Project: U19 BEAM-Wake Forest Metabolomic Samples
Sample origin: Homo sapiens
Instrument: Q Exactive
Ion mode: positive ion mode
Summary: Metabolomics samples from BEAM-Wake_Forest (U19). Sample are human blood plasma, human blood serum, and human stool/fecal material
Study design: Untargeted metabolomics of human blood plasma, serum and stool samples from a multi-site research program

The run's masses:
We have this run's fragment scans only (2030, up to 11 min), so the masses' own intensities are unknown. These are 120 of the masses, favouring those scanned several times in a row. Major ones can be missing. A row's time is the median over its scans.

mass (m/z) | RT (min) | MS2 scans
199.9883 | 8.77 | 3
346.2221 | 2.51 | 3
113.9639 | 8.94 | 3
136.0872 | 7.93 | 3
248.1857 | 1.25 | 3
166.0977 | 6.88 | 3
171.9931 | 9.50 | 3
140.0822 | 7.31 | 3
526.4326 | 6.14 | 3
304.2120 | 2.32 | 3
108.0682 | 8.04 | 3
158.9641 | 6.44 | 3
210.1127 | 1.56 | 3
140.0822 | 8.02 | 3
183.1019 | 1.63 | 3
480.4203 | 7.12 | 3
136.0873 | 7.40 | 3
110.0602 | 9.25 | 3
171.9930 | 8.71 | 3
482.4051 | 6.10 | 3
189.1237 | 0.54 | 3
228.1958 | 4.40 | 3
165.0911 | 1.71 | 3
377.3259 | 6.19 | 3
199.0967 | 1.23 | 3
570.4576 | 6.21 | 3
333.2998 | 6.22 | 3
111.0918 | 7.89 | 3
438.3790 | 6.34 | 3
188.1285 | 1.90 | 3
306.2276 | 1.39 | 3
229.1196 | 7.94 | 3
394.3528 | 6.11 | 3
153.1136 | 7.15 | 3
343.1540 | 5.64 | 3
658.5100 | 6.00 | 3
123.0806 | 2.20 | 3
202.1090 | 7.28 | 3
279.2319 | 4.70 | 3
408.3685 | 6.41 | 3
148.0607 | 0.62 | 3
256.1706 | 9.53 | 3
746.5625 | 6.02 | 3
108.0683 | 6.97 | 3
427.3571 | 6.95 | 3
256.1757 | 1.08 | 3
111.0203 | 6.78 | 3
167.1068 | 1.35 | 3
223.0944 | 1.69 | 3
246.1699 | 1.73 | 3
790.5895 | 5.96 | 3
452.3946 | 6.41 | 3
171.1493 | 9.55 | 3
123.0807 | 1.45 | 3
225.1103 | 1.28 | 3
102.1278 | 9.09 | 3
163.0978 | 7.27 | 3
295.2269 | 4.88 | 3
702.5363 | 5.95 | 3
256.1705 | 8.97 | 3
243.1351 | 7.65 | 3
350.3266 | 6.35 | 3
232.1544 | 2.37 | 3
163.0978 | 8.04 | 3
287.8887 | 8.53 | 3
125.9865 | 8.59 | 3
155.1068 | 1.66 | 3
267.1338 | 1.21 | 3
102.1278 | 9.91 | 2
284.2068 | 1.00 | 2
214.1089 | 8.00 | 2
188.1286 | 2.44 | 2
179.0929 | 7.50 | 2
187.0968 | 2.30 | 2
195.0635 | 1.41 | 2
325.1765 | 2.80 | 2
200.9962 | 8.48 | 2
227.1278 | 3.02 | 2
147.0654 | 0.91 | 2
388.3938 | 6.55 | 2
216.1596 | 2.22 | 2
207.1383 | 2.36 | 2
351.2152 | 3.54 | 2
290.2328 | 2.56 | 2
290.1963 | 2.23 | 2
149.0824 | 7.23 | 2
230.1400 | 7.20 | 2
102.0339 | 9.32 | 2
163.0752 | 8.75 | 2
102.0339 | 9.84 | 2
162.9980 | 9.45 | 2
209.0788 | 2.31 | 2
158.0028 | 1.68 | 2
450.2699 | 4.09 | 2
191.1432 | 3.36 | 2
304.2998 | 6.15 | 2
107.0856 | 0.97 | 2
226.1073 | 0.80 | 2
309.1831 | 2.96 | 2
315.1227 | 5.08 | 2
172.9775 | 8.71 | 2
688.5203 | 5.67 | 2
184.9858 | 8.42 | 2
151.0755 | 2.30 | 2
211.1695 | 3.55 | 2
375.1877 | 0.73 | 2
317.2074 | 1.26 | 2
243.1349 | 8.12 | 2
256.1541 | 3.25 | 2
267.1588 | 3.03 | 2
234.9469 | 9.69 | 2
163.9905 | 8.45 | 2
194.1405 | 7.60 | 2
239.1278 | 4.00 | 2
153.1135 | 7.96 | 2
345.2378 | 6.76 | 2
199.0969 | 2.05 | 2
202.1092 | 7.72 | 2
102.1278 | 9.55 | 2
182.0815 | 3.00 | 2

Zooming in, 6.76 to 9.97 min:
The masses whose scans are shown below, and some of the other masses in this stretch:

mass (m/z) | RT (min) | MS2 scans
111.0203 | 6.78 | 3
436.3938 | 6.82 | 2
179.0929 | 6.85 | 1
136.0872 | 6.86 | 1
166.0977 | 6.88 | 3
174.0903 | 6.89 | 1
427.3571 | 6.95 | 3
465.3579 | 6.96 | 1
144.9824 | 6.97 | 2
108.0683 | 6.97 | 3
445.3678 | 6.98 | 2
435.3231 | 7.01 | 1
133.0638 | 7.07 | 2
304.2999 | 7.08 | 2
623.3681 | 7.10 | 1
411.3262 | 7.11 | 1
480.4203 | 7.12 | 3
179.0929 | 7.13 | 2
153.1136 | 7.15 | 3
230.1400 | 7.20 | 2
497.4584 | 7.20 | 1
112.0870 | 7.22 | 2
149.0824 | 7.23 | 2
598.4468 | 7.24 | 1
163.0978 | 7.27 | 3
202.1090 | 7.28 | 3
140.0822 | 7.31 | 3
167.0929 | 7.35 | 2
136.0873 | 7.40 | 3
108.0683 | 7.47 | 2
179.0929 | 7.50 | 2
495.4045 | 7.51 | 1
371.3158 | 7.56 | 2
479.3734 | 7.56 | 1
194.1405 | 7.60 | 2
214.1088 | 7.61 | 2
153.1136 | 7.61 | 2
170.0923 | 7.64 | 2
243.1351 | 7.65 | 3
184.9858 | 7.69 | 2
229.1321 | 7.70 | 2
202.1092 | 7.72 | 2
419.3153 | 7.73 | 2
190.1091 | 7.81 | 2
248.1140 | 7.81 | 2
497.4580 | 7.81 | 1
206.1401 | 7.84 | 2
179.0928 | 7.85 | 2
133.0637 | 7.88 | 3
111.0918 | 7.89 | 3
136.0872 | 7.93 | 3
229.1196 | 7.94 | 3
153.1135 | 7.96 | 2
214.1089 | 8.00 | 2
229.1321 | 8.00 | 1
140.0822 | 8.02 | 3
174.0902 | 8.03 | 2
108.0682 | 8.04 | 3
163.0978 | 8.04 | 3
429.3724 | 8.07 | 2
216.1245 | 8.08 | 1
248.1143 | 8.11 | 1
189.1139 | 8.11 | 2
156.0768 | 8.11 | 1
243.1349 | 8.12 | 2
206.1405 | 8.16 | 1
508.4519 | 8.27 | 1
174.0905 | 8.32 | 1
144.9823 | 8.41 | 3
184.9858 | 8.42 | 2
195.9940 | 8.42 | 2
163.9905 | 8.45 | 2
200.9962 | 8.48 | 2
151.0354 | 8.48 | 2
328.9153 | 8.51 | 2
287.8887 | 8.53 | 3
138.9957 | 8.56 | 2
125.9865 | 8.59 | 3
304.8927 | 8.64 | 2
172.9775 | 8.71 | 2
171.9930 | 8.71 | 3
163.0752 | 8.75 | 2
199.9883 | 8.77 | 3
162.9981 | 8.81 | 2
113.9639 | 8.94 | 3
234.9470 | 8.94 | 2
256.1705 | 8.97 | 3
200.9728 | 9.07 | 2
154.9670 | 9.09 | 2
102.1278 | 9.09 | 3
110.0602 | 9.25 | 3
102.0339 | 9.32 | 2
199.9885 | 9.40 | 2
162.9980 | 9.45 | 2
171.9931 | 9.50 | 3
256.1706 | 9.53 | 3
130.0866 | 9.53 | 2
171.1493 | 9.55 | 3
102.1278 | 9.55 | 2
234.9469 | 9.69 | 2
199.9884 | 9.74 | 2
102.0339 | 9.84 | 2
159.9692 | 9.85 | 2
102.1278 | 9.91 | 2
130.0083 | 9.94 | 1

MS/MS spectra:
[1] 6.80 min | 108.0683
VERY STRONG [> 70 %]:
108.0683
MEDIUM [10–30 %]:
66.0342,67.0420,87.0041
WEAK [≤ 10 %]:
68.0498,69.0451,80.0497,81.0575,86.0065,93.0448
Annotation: Neutral losses: HCN to 81.0575. Small ions: 93.0448 C5H5N2+, 80.0497 C5H6N+, 69.0451 C3H5N2+, 68.0498 C4H6N+, 66.0342 C4H4N+.

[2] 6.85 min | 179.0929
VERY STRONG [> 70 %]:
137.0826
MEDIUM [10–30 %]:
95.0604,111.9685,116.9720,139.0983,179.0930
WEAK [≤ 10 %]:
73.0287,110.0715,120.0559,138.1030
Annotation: Likely formula C8H10N4O ([M+H]+, ion C8H11N4O+).
Annotated peaks:
- 95.0604 = C5H7N2+ (C3H4N2O lost)
- 110.0715 = C5H8N3+ (C3H3NO lost)
- 120.0559 = C6H6N3+ (C2H5NO lost)
- 137.0826 = C6H9N4+ (C2H2O lost)
- 179.0930 = C8H11N4O+ (precursor)

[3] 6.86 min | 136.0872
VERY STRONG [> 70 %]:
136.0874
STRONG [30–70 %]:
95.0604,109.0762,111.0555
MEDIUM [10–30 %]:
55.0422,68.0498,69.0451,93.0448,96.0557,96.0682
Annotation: Ion formula C7H10N3+; adduct and structure open.
Annotated peaks:
- 68.0498 = C4H6N+ (C3H4N2 lost)
- 69.0451 = C3H5N2+ (C4H5N lost)
- 93.0448 = C5H5N2+ (C2H5N lost)
- 95.0604 = C5H7N2+ (C2H3N lost)
- 96.0557 = C4H6N3+ (C3H4 lost)
- 109.0762 = C6H9N2+ (HCN lost)
- 136.0874 = C7H10N3+ (precursor)

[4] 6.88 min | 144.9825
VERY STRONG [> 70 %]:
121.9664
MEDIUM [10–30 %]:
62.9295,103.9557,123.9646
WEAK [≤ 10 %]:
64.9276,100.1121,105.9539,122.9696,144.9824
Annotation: Likely inorganic or metal-containing ion.

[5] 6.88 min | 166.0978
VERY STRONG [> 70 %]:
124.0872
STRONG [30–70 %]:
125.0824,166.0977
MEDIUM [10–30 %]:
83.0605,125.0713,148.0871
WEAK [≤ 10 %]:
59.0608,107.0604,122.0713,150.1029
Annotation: Likely formula C8H11N3O ([M+H]+, ion C8H12N3O+).
Structure candidates for C8H11N3O [M+H]+, most likely first:
- 0.09 N-(2,5-dimethylpyrimidin-4-yl)acetamide, CC(=O)Nc1nc(C)ncc1C (in silico)
- 0.04 CC(=O)Nc1cnc(C)nc1C (in silico)
- 0.04 CC(=O)Nc1nc(C)cnc1C (in silico)
- 0.83 other
Annotated peaks:
- 59.0608 = C2H7N2+ (C6H5NO lost)
- 83.0605 = C4H7N2+ (C4H5NO lost)
- 107.0604 = C6H7N2+ (C2H5NO lost)
- 122.0713 = C6H8N3+ (C2H4O lost)
- 124.0872 = C6H10N3+ (C2H2O lost)
- 125.0713 = C6H9N2O+ (C2H3N lost)
- 148.0871 = C8H10N3+ (H2O lost)
- 166.0977 = C8H12N3O+ (precursor)

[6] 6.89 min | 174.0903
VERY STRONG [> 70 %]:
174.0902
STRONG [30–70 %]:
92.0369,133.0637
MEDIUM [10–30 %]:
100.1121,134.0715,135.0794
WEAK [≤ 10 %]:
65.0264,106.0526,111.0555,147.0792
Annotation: Neutral losses: HCN to 147.0792. Small ions: 134.0715 C7H8N3+, 100.1121 C6H14N+.

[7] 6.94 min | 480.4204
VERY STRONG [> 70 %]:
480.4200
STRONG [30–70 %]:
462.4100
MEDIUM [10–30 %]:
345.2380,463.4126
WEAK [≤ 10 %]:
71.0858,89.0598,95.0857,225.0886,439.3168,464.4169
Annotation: Neutral losses: H2O to 462.4100. Small ions: 95.0857 C7H11+, 89.0598 C4H9O2+, 71.0858 C5H11+.

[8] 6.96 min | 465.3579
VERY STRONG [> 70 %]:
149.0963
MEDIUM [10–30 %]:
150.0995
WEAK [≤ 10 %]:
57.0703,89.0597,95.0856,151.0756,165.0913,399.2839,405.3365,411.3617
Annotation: Tentative composition C28H49O5+.
Annotated peaks:
- 57.0703 = C4H9+
- 95.0856 = C7H11+
- 149.0963 = C10H13O+
- 151.0756 = C9H11O2+
- 165.0913 = C10H13O2+
- 405.3365 = C26H45O3+ (C2H4O2 lost)

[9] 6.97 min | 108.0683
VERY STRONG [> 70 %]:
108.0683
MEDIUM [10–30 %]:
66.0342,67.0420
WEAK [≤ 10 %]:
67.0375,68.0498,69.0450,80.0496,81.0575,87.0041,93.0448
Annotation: Neutral losses: HCN to 81.0575. Small ions: 93.0448 C5H5N2+, 80.0496 C5H6N+, 69.0450 C3H5N2+, 68.0498 C4H6N+, 66.0342 C4H4N+.

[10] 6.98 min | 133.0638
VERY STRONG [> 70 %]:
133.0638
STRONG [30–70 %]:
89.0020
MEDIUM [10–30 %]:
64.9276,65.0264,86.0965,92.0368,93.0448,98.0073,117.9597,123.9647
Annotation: Small ions: 93.0448 C5H5N2+, 86.0965 C5H12N+. Commonly read as 86.0965 (leucine or isoleucine immonium), though other structures fit.

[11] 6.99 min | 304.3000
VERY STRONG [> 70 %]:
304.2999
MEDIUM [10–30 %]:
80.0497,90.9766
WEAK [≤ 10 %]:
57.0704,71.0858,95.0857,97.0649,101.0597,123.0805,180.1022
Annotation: Tentatively Cetylpyridinium, CCCCCCCCCCCCCCCC[n+]1ccccc1 or a related isomer (C21H38N, [M]+). Likely class: Pyridines and derivatives. This scan alone may not settle the call.
Annotated peaks:
- 57.0704 = C4H9+
- 71.0858 = C5H11+
- 80.0497 = C5H6N+
- 95.0857 = C7H11+
- 304.2999 = C21H38N+ (precursor)

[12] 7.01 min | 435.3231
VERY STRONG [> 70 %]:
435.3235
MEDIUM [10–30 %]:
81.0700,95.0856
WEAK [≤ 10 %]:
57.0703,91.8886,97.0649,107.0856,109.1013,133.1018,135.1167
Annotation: Ion formula C28H44NaO2+; adduct and structure open. This ion alone may not settle the call.
Annotated peaks:
- 57.0703 = C4H9+
- 81.0700 = C6H9+
- 95.0856 = C7H11+
- 97.0649 = C6H9O+
- 107.0856 = C8H11+
- 109.1013 = C8H13+
- 133.1018 = C10H13+
- 135.1167 = C10H15+
- 435.3235 = C28H44NaO2+ (precursor)

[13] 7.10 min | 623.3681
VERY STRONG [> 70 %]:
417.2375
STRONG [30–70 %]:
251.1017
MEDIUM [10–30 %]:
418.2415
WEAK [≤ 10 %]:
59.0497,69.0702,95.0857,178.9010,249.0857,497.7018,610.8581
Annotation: Small ions: 95.0857 C7H11+, 69.0702 C5H9+.

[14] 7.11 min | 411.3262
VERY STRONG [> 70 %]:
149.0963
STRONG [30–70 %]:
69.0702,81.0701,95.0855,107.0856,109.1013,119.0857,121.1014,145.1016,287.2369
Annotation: Ion formula C28H43O2+; adduct and structure open.
Annotated peaks:
- 69.0702 = C5H9+
- 81.0701 = C6H9+
- 95.0855 = C7H11+
- 107.0856 = C8H11+
- 109.1013 = C8H13+
- 119.0857 = C9H11+
- 121.1014 = C9H13+
- 145.1016 = C11H13+
- 149.0963 = C10H13O+
- 287.2369 = C20H31O+ (C8H12O lost)

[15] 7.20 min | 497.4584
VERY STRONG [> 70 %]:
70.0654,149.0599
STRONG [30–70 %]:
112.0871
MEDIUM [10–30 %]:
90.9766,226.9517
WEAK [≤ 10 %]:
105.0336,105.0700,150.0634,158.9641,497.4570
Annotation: Small ions: 112.0871 C5H10N3+, 70.0654 C4H8N+. Commonly read as 70.0654 (proline immonium), though other structures fit.

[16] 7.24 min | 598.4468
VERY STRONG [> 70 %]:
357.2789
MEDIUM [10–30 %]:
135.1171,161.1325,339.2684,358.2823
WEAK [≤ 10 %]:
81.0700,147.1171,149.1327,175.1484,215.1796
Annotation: Likely formula C37H56O5 ([M+NH4]+, ion C37H60NO5+).
Annotated peaks:
- 81.0700 = C6H9+
- 135.1171 = C10H15+
- 147.1171 = C11H15+
- 149.1327 = C11H17+
- 161.1325 = C12H17+
- 175.1484 = C13H19+
- 215.1796 = C16H23+
- 339.2684 = C24H35O+
- 357.2789 = C24H37O2+

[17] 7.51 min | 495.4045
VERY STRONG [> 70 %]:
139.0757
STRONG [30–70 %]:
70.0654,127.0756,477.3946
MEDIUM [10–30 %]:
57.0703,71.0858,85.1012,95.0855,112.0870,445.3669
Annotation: Neutral losses: H2O to 477.3946. Small ions: 139.0757 C8H11O2+, 127.0756 C7H11O2+, 112.0870 C5H10N3+, 95.0855 C7H11+, 85.1012 C6H13+, 71.0858 C5H11+, 70.0654 C4H8N+, 57.0703 C4H9+. Commonly read as 70.0654 (proline immonium), though other structures fit.

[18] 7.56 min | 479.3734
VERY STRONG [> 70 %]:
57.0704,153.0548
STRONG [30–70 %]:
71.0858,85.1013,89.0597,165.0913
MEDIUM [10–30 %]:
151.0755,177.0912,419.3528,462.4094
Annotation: Tentative composition C29H51O5+.
Annotated peaks:
- 57.0704 = C4H9+
- 71.0858 = C5H11+
- 85.1013 = C6H13+
- 151.0755 = C9H11O2+
- 153.0548 = C8H9O3+
- 165.0913 = C10H13O2+
- 177.0912 = C11H13O2+
- 419.3528 = C27H47O3+ (C2H4O2 lost)

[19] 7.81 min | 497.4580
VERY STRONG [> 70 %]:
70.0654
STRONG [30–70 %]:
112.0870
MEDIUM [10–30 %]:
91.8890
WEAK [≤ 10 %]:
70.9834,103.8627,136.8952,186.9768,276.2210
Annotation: Small ions: 112.0870 C5H10N3+, 70.0654 C4H8N+. Commonly read as 70.0654 (proline immonium), though other structures fit.

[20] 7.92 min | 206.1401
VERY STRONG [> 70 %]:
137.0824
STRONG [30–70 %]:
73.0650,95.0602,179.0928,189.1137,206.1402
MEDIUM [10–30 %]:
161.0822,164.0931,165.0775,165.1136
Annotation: Tentative composition C10H16N5+.
Annotated peaks:
- 95.0602 = C5H7N2+ (C5H9N3 lost)
- 137.0824 = C6H9N4+ (C4H7N lost)
- 161.0822 = C8H9N4+ (C2H7N lost)
- 164.0931 = C7H10N5+ (C3H6 lost)
- 165.1136 = C8H13N4+ (C2H3N lost)
- 189.1137 = C10H13N4+ (NH3 lost)
- 206.1402 = C10H16N5+ (precursor)

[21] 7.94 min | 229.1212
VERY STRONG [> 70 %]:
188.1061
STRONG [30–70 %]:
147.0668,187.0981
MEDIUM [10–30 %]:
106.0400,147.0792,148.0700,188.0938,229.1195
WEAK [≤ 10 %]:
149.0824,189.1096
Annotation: Small ions: 149.0824 C7H9N4+, 147.0668 C7H7N4+, 106.0400 C5H4N3+.

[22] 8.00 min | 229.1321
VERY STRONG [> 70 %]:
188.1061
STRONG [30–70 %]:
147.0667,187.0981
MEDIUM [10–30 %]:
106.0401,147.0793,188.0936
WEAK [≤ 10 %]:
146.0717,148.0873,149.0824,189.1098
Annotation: No annotation.

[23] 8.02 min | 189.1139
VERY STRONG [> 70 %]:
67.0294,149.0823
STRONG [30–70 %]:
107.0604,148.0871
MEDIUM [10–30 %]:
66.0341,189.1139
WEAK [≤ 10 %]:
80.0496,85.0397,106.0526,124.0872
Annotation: Tentative composition C10H13N4+. This scan alone may not settle the call.
Annotated peaks:
- 66.0341 = C4H4N+ (C6H9N3 lost)
- 67.0294 = C3H3N2+ (C7H10N2 lost)
- 80.0496 = C5H6N+ (C5H7N3 lost)
- 107.0604 = C6H7N2+ (C4H6N2 lost)
- 124.0872 = C6H10N3+ (C4H3N lost)
- 148.0871 = C8H10N3+ (C2H3N lost)
- 149.0823 = C7H9N4+ (C3H4 lost)
- 189.1139 = C10H13N4+ (precursor)

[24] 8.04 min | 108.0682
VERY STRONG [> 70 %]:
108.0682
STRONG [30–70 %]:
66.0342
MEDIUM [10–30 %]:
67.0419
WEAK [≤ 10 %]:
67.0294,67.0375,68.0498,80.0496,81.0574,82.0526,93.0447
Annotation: Neutral losses: HCN to 81.0574. Small ions: 93.0447 C5H5N2+, 80.0496 C5H6N+, 68.0498 C4H6N+, 67.0294 C3H3N2+, 66.0342 C4H4N+.

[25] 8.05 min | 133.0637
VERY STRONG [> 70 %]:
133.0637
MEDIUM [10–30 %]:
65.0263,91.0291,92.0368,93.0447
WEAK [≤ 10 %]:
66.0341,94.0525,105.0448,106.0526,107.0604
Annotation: Neutral losses: HCN to 106.0526. Small ions: 105.0448 C6H5N2+, 93.0447 C5H5N2+, 91.0291 C5H3N2+, 66.0341 C4H4N+.

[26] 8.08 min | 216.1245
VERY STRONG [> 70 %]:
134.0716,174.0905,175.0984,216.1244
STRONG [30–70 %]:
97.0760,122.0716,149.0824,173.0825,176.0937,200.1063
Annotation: Ion formula C11H14N5+; adduct and structure open. This scan alone may not settle the call.
Annotated peaks:
- 97.0760 = C5H9N2+ (C6H5N3 lost)
- 122.0716 = C6H8N3+ (C5H6N2 lost)
- 134.0716 = C7H8N3+ (C4H6N2 lost)
- 149.0824 = C7H9N4+ (C4H5N lost)
- 173.0825 = C9H9N4+ (C2H5N lost)
- 174.0905 = C9H10N4+•
- 175.0984 = C9H11N4+ (C2H3N lost)
- 176.0937 = C8H10N5+ (C3H4 lost)
- 200.1063 = C11H12N4+•
- 216.1244 = C11H14N5+ (precursor)

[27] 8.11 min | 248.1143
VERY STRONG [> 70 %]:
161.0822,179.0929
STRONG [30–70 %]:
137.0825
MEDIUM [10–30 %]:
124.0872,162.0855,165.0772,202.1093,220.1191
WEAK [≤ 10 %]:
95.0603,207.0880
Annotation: Tentative composition C11H14N5O2+.
Annotated peaks:
- 95.0603 = C5H7N2+ (C6H7N3O2 lost)
- 124.0872 = C6H10N3+ (C5H4N2O2 lost)
- 137.0825 = C6H9N4+ (C5H5NO2 lost)
- 161.0822 = C8H9N4+ (C3H5NO2 lost)
- 165.0772 = C7H9N4O+ (C4H5NO lost)
- 179.0929 = C8H11N4O+ (C3H3NO lost)
- 202.1093 = C10H12N5+ (CH2O2 lost)
- 207.0880 = C9H11N4O2+ (C2H3N lost)
- 220.1191 = C10H14N5O+ (CO lost)

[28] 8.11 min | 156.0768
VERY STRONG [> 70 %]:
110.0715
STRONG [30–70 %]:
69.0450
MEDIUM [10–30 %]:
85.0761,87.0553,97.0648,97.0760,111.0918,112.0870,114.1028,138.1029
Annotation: [M+H]+ of C6H9N3O2; best candidate, uncertain: histidine, NC(Cc1c[nH]cn1)C(=O)O.
Structure candidates for C6H9N3O2 [M+H]+, most likely first:
- 0.62 histidine, NC(Cc1c[nH]cn1)C(=O)O
- 0.38 other
Annotated peaks:
- 69.0450 = C3H5N2+ (C3H5NO2 lost)
- 85.0761 = C4H9N2+ (C2HNO2 lost)
- 87.0553 = C3H7N2O+ (C3H3NO lost)
- 97.0760 = C5H9N2+ (CHNO2 lost)
- 110.0715 = C5H8N3+ (CH2O2 lost)
- 112.0870 = C5H10N3+ (CO2 lost)

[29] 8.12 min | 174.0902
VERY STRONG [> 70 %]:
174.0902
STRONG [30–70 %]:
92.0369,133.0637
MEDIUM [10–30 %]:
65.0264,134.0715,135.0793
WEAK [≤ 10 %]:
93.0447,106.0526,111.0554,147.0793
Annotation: Neutral losses: HCN to 147.0793. Small ions: 134.0715 C7H8N3+.

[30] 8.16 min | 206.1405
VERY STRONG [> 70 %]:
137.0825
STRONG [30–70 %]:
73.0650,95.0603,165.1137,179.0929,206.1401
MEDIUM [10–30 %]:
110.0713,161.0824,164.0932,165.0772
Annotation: Tentative composition C10H16N5+.
Annotated peaks:
- 95.0603 = C5H7N2+ (C5H9N3 lost)
- 110.0713 = C5H8N3+ (C5H8N2 lost)
- 137.0825 = C6H9N4+ (C4H7N lost)
- 161.0824 = C8H9N4+ (C2H7N lost)
- 164.0932 = C7H10N5+ (C3H6 lost)
- 165.1137 = C8H13N4+ (C2H3N lost)
- 206.1401 = C10H16N5+ (precursor)

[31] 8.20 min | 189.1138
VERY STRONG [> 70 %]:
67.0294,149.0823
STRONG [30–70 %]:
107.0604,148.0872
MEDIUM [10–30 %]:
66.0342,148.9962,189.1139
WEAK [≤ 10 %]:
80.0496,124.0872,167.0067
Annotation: Tentative composition C10H13N4+.
Annotated peaks:
- 66.0342 = C4H4N+ (C6H9N3 lost)
- 67.0294 = C3H3N2+ (C7H10N2 lost)
- 80.0496 = C5H6N+ (C5H7N3 lost)
- 107.0604 = C6H7N2+ (C4H6N2 lost)
- 124.0872 = C6H10N3+ (C4H3N lost)
- 148.0872 = C8H10N3+ (C2H3N lost)
- 149.0823 = C7H9N4+ (C3H4 lost)
- 189.1139 = C10H13N4+ (precursor)

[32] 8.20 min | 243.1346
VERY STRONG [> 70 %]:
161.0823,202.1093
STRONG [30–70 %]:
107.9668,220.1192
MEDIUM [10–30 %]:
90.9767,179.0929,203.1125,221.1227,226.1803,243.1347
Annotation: Tentative composition C12H15N6+. This ion alone may not settle the call.
Annotated peaks:
- 161.0823 = C8H9N4+ (C4H6N2 lost)
- 202.1093 = C10H12N5+ (C2H3N lost)
- 243.1347 = C12H15N6+ (precursor)

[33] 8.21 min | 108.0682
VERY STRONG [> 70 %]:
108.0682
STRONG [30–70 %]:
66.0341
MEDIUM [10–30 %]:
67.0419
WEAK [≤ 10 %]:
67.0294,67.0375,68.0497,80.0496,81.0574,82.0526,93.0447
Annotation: Neutral losses: HCN to 81.0574. Small ions: 93.0447 C5H5N2+, 80.0496 C5H6N+, 68.0497 C4H6N+, 67.0294 C3H3N2+, 66.0341 C4H4N+.

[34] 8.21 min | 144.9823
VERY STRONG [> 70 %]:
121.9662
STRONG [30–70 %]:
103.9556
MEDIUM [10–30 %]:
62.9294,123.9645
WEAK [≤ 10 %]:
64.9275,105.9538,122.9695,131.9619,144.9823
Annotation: Likely inorganic or metal-containing ion.

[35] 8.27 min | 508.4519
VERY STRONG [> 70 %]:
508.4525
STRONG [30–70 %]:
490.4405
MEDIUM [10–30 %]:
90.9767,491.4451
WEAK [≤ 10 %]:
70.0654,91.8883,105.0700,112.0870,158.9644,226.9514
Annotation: Small ions: 112.0870 C5H10N3+, 105.0700 C8H9+, 70.0654 C4H8N+. Commonly read as 70.0654 (proline immonium), though other structures fit.

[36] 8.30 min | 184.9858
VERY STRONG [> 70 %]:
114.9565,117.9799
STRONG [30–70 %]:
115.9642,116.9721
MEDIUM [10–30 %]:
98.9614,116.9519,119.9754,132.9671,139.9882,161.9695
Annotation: Likely inorganic or metal-containing ion.

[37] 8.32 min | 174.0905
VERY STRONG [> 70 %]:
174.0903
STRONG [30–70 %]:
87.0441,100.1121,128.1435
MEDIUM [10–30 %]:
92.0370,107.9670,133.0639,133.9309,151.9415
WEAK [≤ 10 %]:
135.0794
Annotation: Small ions: 100.1121 C6H14N+.

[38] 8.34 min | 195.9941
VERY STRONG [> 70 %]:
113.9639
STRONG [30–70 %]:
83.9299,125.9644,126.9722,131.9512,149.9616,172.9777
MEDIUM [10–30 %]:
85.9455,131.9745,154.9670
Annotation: Likely inorganic or metal-containing ion.

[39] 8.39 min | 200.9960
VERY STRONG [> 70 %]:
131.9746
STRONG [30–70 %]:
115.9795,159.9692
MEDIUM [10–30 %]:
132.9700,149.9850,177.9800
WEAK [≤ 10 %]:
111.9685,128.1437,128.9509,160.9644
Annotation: Likely inorganic or metal-containing ion.

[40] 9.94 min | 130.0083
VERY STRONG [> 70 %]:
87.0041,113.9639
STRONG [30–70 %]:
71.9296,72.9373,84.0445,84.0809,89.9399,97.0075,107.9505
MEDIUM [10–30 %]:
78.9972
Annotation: No confident match or formula.

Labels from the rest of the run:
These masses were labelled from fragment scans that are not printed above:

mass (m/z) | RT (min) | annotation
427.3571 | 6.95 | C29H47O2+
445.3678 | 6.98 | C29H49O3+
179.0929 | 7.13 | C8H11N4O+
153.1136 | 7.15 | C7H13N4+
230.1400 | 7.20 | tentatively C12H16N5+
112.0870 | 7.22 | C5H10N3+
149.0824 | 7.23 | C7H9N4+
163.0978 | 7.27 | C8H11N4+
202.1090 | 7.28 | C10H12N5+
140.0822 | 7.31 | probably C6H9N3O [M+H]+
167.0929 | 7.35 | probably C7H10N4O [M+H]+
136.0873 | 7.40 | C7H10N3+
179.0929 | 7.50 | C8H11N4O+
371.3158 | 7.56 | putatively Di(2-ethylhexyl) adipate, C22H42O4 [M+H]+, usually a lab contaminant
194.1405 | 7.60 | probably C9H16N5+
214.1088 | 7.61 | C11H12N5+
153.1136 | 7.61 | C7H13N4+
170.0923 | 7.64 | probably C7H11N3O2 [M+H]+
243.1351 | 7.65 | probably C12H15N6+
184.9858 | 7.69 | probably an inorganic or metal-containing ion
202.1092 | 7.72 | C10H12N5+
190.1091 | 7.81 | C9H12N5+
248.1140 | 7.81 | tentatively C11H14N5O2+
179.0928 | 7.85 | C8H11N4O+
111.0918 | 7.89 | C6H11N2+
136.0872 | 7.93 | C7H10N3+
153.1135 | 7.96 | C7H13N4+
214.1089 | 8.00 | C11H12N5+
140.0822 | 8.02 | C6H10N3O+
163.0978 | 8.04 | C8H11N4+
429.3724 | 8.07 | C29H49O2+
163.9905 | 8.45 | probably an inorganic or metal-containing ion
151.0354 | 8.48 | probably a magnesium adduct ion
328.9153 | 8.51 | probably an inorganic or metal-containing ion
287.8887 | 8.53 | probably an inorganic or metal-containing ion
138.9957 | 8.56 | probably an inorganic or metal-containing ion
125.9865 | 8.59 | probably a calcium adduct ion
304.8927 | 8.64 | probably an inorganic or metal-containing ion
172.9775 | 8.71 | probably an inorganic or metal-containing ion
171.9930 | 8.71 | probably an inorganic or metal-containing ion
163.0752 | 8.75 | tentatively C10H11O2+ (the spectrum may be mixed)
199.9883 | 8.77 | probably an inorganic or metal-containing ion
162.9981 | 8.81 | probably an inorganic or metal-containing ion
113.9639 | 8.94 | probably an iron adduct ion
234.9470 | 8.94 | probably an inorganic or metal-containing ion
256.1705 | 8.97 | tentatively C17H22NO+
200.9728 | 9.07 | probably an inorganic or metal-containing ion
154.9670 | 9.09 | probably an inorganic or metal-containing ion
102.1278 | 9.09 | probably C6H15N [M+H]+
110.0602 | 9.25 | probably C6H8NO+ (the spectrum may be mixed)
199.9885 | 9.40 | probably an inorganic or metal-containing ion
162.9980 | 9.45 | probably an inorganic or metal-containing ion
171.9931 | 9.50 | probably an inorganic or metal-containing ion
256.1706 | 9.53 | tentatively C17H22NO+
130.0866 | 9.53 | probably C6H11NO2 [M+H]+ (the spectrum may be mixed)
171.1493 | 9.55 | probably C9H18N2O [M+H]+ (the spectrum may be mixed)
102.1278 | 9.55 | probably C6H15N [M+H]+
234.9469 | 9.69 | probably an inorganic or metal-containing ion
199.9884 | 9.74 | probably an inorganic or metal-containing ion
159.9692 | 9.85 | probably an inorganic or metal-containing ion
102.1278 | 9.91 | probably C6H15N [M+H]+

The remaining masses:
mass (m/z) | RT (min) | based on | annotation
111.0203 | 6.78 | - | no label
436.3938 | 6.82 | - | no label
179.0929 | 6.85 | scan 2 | probably C8H10N4O [M+H]+
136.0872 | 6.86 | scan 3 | C7H10N3+
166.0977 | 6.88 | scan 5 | probably C8H11N3O [M+H]+
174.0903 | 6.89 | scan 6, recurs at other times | no label (perhaps background, or a peak's tail)
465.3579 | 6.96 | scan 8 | tentatively C28H49O5+
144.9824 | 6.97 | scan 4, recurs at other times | probably an inorganic or metal-containing ion (perhaps background, or a peak's tail)
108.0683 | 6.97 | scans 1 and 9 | no label
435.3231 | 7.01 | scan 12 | probably C28H44NaO2+
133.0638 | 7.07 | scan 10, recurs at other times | no label (perhaps background, or a peak's tail)
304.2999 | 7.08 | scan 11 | tentatively Cetylpyridinium or an isomer, C21H38N [M]+, usually a lab contaminant
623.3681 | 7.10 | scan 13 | no label
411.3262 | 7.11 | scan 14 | C28H43O2+
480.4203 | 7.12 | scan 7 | no label
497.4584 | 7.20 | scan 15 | no label
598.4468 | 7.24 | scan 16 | probably C37H56O5 [M+NH4]+
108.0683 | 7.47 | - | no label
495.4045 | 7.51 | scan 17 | no label
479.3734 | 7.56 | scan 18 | tentatively C29H51O5+
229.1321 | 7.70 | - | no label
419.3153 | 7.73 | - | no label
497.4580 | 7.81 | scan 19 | no label
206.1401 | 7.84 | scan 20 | tentatively C10H16N5+
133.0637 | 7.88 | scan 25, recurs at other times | no label (perhaps background, or a peak's tail)
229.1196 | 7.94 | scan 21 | no label
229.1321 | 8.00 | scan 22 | no label
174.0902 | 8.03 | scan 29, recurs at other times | no label (perhaps background, or a peak's tail)
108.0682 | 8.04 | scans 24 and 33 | no label
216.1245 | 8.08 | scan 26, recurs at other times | probably C11H14N5+ (perhaps background, or a peak's tail)
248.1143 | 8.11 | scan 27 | tentatively C11H14N5O2+
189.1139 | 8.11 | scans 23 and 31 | tentatively C10H13N4+
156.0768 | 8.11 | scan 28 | tentatively histidine, C6H9N3O2 [M+H]+
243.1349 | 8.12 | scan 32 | tentatively C12H15N6+
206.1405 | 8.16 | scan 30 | tentatively C10H16N5+
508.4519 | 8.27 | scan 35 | no label
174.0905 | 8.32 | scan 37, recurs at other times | no label (perhaps background, or a peak's tail)
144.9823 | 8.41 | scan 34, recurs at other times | probably an inorganic or metal-containing ion (perhaps background, or a peak's tail)
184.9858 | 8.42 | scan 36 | probably an inorganic or metal-containing ion
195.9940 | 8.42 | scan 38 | probably an inorganic or metal-containing ion
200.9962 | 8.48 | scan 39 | probably an inorganic or metal-containing ion
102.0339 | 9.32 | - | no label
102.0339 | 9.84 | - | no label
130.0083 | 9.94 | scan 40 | no label